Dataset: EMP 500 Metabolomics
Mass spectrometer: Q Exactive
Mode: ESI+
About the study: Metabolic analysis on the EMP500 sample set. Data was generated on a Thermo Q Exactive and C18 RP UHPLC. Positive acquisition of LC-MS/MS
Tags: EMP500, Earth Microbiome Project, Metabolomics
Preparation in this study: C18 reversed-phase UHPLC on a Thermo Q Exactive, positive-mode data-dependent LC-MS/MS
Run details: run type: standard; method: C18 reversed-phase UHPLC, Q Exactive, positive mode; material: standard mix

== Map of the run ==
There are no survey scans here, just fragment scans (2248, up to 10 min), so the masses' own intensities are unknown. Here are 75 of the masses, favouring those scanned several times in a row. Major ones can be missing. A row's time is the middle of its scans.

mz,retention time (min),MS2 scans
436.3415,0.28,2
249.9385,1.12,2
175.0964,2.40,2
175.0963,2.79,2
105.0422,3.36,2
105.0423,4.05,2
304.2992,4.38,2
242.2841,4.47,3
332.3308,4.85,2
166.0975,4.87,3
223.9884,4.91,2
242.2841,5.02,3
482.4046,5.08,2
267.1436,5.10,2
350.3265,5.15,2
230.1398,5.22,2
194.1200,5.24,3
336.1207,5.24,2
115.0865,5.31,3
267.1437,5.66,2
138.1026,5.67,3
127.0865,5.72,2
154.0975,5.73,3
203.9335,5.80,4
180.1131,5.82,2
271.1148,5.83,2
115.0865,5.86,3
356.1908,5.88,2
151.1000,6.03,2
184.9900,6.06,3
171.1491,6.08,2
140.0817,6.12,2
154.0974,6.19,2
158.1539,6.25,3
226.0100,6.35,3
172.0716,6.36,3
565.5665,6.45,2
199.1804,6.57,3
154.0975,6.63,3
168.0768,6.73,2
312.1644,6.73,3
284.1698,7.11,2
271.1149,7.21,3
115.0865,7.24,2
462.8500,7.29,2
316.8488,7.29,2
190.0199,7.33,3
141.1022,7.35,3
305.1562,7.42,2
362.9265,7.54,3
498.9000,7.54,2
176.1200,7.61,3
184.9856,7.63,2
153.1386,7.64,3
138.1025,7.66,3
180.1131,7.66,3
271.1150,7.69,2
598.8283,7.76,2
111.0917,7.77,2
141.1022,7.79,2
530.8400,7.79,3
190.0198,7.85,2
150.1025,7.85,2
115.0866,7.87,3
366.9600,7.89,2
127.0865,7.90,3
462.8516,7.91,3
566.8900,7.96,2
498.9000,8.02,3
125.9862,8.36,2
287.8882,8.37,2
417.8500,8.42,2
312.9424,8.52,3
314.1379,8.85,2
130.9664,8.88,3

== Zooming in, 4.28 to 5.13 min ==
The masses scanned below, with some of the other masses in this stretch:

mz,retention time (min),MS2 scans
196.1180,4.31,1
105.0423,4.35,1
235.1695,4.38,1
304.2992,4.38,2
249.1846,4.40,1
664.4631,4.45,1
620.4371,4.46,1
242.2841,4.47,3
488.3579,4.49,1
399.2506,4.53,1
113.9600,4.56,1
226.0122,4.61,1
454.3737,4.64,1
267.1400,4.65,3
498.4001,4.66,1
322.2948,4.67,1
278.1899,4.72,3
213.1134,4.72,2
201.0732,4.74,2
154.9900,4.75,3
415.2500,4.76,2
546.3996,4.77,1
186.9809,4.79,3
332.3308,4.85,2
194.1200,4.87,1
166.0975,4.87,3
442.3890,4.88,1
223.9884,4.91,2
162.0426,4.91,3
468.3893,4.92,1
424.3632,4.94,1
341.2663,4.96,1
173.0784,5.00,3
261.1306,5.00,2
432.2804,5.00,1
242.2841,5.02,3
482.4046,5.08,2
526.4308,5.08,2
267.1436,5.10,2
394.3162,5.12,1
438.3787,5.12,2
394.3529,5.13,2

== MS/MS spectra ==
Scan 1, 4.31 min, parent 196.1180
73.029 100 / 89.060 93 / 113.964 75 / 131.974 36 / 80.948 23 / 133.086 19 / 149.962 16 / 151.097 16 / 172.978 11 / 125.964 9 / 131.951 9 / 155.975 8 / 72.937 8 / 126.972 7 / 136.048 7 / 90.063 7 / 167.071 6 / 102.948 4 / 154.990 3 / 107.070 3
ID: Ion C7H18NO5+, likely [M+NH4]+ of C7H14O5; structure open.
Peak assignments: 73.029 C3H5O2+; 89.060 C4H9O2+; 133.086 C6H13O3+; 151.097 C6H15O4+
Structure candidates for C7H14O5 [M+NH4]+, most likely first: 47% 2-[2-(2-hydroxyethoxy)ethoxy]ethyl formate, O=COCCOCCOCCO; 3% 2-hydroxy-3-[2-(2-hydroxyethoxy)ethoxy]propanal, O=CC(O)COCCOCCO; 50% none of these

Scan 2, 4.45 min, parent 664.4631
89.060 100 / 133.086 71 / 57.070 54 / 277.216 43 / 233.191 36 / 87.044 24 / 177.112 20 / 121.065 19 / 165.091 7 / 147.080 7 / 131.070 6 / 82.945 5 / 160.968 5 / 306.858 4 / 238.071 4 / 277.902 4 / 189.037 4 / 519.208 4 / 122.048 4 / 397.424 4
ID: Ion C34H66NO11+, likely [M+NH4]+ of C34H62O11; structure open.
Peak assignments: 57.070 C4H9+; 87.044 C4H7O2+; 89.060 C4H9O2+; 121.065 C8H9O+; 131.070 C6H11O3+; 133.086 C6H13O3+; 147.080 C10H11O+; 165.091 C10H13O2+; 177.112 C8H17O4+; 238.071 C11H12NO5+; 277.216 C18H29O2+
Structure candidates for C34H62O11 [M+NH4]+, most likely first: 48% Oxtoxynol-10, CC(C)(C)CC(C)(C)c1ccc(OCCOCCOCCOCCOCCOCCOCCOCCOCCOCCO)cc1; 10% CCCCCCCCc1ccc(OCCOCCOCCOCCOCCOCCOCCOCCOCCOCCO)cc1; 42% none of these

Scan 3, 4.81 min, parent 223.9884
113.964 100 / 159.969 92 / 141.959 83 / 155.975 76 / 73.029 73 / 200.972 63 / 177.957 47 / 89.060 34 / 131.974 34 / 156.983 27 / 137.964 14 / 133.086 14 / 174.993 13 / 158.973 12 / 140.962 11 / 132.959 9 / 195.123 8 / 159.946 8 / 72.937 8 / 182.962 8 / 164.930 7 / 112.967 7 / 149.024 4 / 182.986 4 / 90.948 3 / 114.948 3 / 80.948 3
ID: Likely inorganic or metal-containing ion.

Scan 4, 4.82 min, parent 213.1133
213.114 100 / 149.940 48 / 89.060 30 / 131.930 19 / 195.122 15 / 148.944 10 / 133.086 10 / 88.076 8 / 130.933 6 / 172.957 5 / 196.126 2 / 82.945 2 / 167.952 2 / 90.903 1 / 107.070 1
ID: Likely inorganic or metal-containing ion. This scan alone may not settle the call.

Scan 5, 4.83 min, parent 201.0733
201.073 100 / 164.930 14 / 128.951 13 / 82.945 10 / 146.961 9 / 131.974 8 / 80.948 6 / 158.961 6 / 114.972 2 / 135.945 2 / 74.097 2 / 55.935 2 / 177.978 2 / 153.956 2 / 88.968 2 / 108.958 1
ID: Likely inorganic or metal-containing ion.

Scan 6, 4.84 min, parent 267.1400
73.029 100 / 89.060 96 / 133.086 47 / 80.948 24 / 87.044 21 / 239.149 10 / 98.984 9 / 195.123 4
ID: Small ions: 89.060 C4H9O2+, 87.044 C4H7O2+, 73.029 C3H5O2+. Often a marker: 89.060 (polyethylene glycol unit); isomers are possible.

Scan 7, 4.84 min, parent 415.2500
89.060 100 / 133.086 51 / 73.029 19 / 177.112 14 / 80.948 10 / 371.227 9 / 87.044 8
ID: Small ions: 133.086 C6H13O3+, 89.060 C4H9O2+, 87.044 C4H7O2+, 73.029 C3H5O2+. Often a marker: 133.086 (polyethylene glycol unit), 89.060 (polyethylene glycol unit); isomers are possible. Candidate ion formulas, none certain: C22H39O5S+ 0.20.

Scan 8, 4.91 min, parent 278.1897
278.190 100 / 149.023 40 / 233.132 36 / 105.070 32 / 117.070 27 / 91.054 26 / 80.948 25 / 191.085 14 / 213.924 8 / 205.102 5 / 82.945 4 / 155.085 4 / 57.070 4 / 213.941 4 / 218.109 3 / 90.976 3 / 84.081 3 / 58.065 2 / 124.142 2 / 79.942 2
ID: The ion is C20H24N+.
Peak assignments: 57.070 C4H9+; 58.065 C3H8N+; 84.081 C5H10N+; 91.054 C7H7+; 105.070 C8H9+; 117.070 C9H9+; 155.085 C12H11+; 191.085 C15H11+; 233.132 C18H17+; 278.190 precursor

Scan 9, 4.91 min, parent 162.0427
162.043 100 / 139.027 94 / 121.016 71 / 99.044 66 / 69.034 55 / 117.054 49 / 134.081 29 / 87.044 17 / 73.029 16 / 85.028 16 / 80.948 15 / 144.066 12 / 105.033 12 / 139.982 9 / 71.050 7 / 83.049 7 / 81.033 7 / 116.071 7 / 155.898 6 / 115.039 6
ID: Small ions: 105.033 C7H5O+, 99.044 C5H7O2+, 87.044 C4H7O2+, 85.028 C4H5O2+, 83.049 C5H7O+, 81.033 C5H5O+, 71.050 C4H7O+, 69.034 C4H5O+.

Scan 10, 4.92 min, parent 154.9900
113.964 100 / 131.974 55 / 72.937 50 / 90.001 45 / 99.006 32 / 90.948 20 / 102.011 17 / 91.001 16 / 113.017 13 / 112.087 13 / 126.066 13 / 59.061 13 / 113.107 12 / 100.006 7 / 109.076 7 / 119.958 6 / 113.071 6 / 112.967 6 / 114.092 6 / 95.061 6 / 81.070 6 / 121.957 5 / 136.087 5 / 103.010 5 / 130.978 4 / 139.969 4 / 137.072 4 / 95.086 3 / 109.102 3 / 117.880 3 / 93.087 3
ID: Probably not a sample metabolite as such: iron adduct ion, FeC4H7N2O+.

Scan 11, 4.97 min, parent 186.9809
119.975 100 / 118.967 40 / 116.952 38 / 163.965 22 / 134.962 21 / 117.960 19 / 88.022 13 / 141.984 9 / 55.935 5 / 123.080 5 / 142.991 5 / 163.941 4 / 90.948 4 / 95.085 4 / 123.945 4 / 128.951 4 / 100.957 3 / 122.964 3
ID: Likely inorganic or metal-containing ion.

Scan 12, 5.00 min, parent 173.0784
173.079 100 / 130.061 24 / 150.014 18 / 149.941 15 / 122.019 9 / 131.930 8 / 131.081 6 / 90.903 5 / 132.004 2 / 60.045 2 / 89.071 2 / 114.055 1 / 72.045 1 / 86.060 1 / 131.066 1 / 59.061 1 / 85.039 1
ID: Best ion formula, uncertain: C6H14NaO4+. This scan alone may not settle the call.

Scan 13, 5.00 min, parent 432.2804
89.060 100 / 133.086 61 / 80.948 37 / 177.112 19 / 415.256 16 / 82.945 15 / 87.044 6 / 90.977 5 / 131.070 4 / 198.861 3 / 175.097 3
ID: [M+NH4]+ of C18H38O10, probably Nonaethylene glycol, OCCOCCOCCOCCOCCOCCOCCOCCOCCO. Class: Organooxygen compounds.
Peak assignments: 87.044 C4H7O2+; 89.060 C4H9O2+ (*CCOCCO); 133.086 C6H13O3+ (*CCOCCOCCO); 177.112 C8H17O4+ (*CCOCCOCCOCCO)
Structure candidates for C18H38O10 [M+NH4]+, most likely first: 85% Nonaethylene glycol, OCCOCCOCCOCCOCCOCCOCCOCCOCCO; 15% none of these

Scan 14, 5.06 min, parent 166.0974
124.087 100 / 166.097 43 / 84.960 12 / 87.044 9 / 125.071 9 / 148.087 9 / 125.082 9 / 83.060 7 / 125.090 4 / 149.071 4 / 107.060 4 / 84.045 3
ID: Ion C8H12N3O+, likely [M+H]+ of C8H11N3O; structure open.
Peak assignments: 83.060 C4H7N2+; 124.087 C6H10N3+; 125.071 C6H9N2O+; 148.087 C8H10N3+; 166.097 precursor
Structure candidates for C8H11N3O [M+H]+, most likely first: 8% N-(2,4-diaminophenyl)acetamide, CC(=O)Nc1ccc(N)cc1N; 5% CC(=O)Nc1cnc(C)nc1C (in silico); 3% N-(2,5-dimethylpyrimidin-4-yl)acetamide, CC(=O)Nc1nc(C)ncc1C (in silico); 84% none of these

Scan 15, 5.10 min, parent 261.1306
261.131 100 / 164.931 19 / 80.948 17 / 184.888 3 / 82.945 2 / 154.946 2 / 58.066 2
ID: The ion is C10H22NaO6+. This ion alone may not settle the call.

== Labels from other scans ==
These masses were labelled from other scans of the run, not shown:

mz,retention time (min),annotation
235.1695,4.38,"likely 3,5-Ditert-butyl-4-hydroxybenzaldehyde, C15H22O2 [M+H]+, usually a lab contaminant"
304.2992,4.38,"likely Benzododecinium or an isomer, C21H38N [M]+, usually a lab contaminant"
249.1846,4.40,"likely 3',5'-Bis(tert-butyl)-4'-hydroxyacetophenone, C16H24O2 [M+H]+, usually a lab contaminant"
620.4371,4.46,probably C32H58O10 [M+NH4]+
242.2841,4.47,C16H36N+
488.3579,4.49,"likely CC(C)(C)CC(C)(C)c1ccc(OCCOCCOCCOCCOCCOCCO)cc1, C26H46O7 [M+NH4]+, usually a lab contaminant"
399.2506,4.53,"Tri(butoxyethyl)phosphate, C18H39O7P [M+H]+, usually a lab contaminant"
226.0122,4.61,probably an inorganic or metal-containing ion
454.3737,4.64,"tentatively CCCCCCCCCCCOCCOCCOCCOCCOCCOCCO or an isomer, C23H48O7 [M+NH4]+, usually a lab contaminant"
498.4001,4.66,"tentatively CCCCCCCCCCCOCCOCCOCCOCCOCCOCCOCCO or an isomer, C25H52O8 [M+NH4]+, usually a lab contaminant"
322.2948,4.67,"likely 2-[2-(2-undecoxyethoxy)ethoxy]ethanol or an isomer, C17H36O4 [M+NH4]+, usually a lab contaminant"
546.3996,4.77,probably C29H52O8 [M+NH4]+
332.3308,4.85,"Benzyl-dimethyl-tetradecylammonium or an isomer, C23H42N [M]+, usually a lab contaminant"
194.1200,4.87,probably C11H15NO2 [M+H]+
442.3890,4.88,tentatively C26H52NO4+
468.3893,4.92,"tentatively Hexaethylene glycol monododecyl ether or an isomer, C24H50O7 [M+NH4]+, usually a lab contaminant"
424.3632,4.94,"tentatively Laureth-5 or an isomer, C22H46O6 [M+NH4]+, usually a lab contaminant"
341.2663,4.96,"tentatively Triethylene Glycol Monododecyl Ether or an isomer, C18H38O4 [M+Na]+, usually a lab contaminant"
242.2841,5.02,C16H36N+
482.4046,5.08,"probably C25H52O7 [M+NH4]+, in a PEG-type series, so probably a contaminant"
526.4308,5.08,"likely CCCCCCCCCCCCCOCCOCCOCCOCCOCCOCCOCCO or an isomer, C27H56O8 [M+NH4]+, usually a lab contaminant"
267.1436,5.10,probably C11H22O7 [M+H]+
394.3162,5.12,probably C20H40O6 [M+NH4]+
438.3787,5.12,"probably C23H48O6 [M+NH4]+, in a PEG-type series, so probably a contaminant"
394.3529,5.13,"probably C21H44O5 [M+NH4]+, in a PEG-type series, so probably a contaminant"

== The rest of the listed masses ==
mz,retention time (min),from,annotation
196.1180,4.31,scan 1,probably C7H14O5 [M+NH4]+
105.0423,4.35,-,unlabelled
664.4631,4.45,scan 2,probably C34H62O11 [M+NH4]+
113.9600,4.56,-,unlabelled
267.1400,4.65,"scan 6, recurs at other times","unlabelled (perhaps background, or a peak's tail)"
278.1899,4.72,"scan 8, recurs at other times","C20H24N+ (perhaps background, or a peak's tail)"
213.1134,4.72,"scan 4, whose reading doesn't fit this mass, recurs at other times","unlabelled (perhaps background, or a peak's tail)"
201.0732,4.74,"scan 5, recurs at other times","probably an inorganic or metal-containing ion (perhaps background, or a peak's tail)"
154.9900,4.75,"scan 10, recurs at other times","probably an iron adduct ion (perhaps background, or a peak's tail)"
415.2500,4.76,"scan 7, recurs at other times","unlabelled (perhaps background, or a peak's tail)"
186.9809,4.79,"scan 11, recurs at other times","probably an inorganic or metal-containing ion (perhaps background, or a peak's tail)"
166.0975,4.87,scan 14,probably C8H11N3O [M+H]+
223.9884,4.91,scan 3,probably an inorganic or metal-containing ion
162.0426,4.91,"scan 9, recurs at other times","unlabelled (perhaps background, or a peak's tail)"
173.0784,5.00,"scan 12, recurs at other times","tentatively C6H14NaO4+ (perhaps background, or a peak's tail)"
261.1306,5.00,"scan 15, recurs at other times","probably C10H22NaO6+ (perhaps background, or a peak's tail)"
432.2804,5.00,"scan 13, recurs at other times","likely Nonaethylene glycol, C18H38O10 [M+NH4]+, usually a lab contaminant (perhaps background, or a peak's tail)"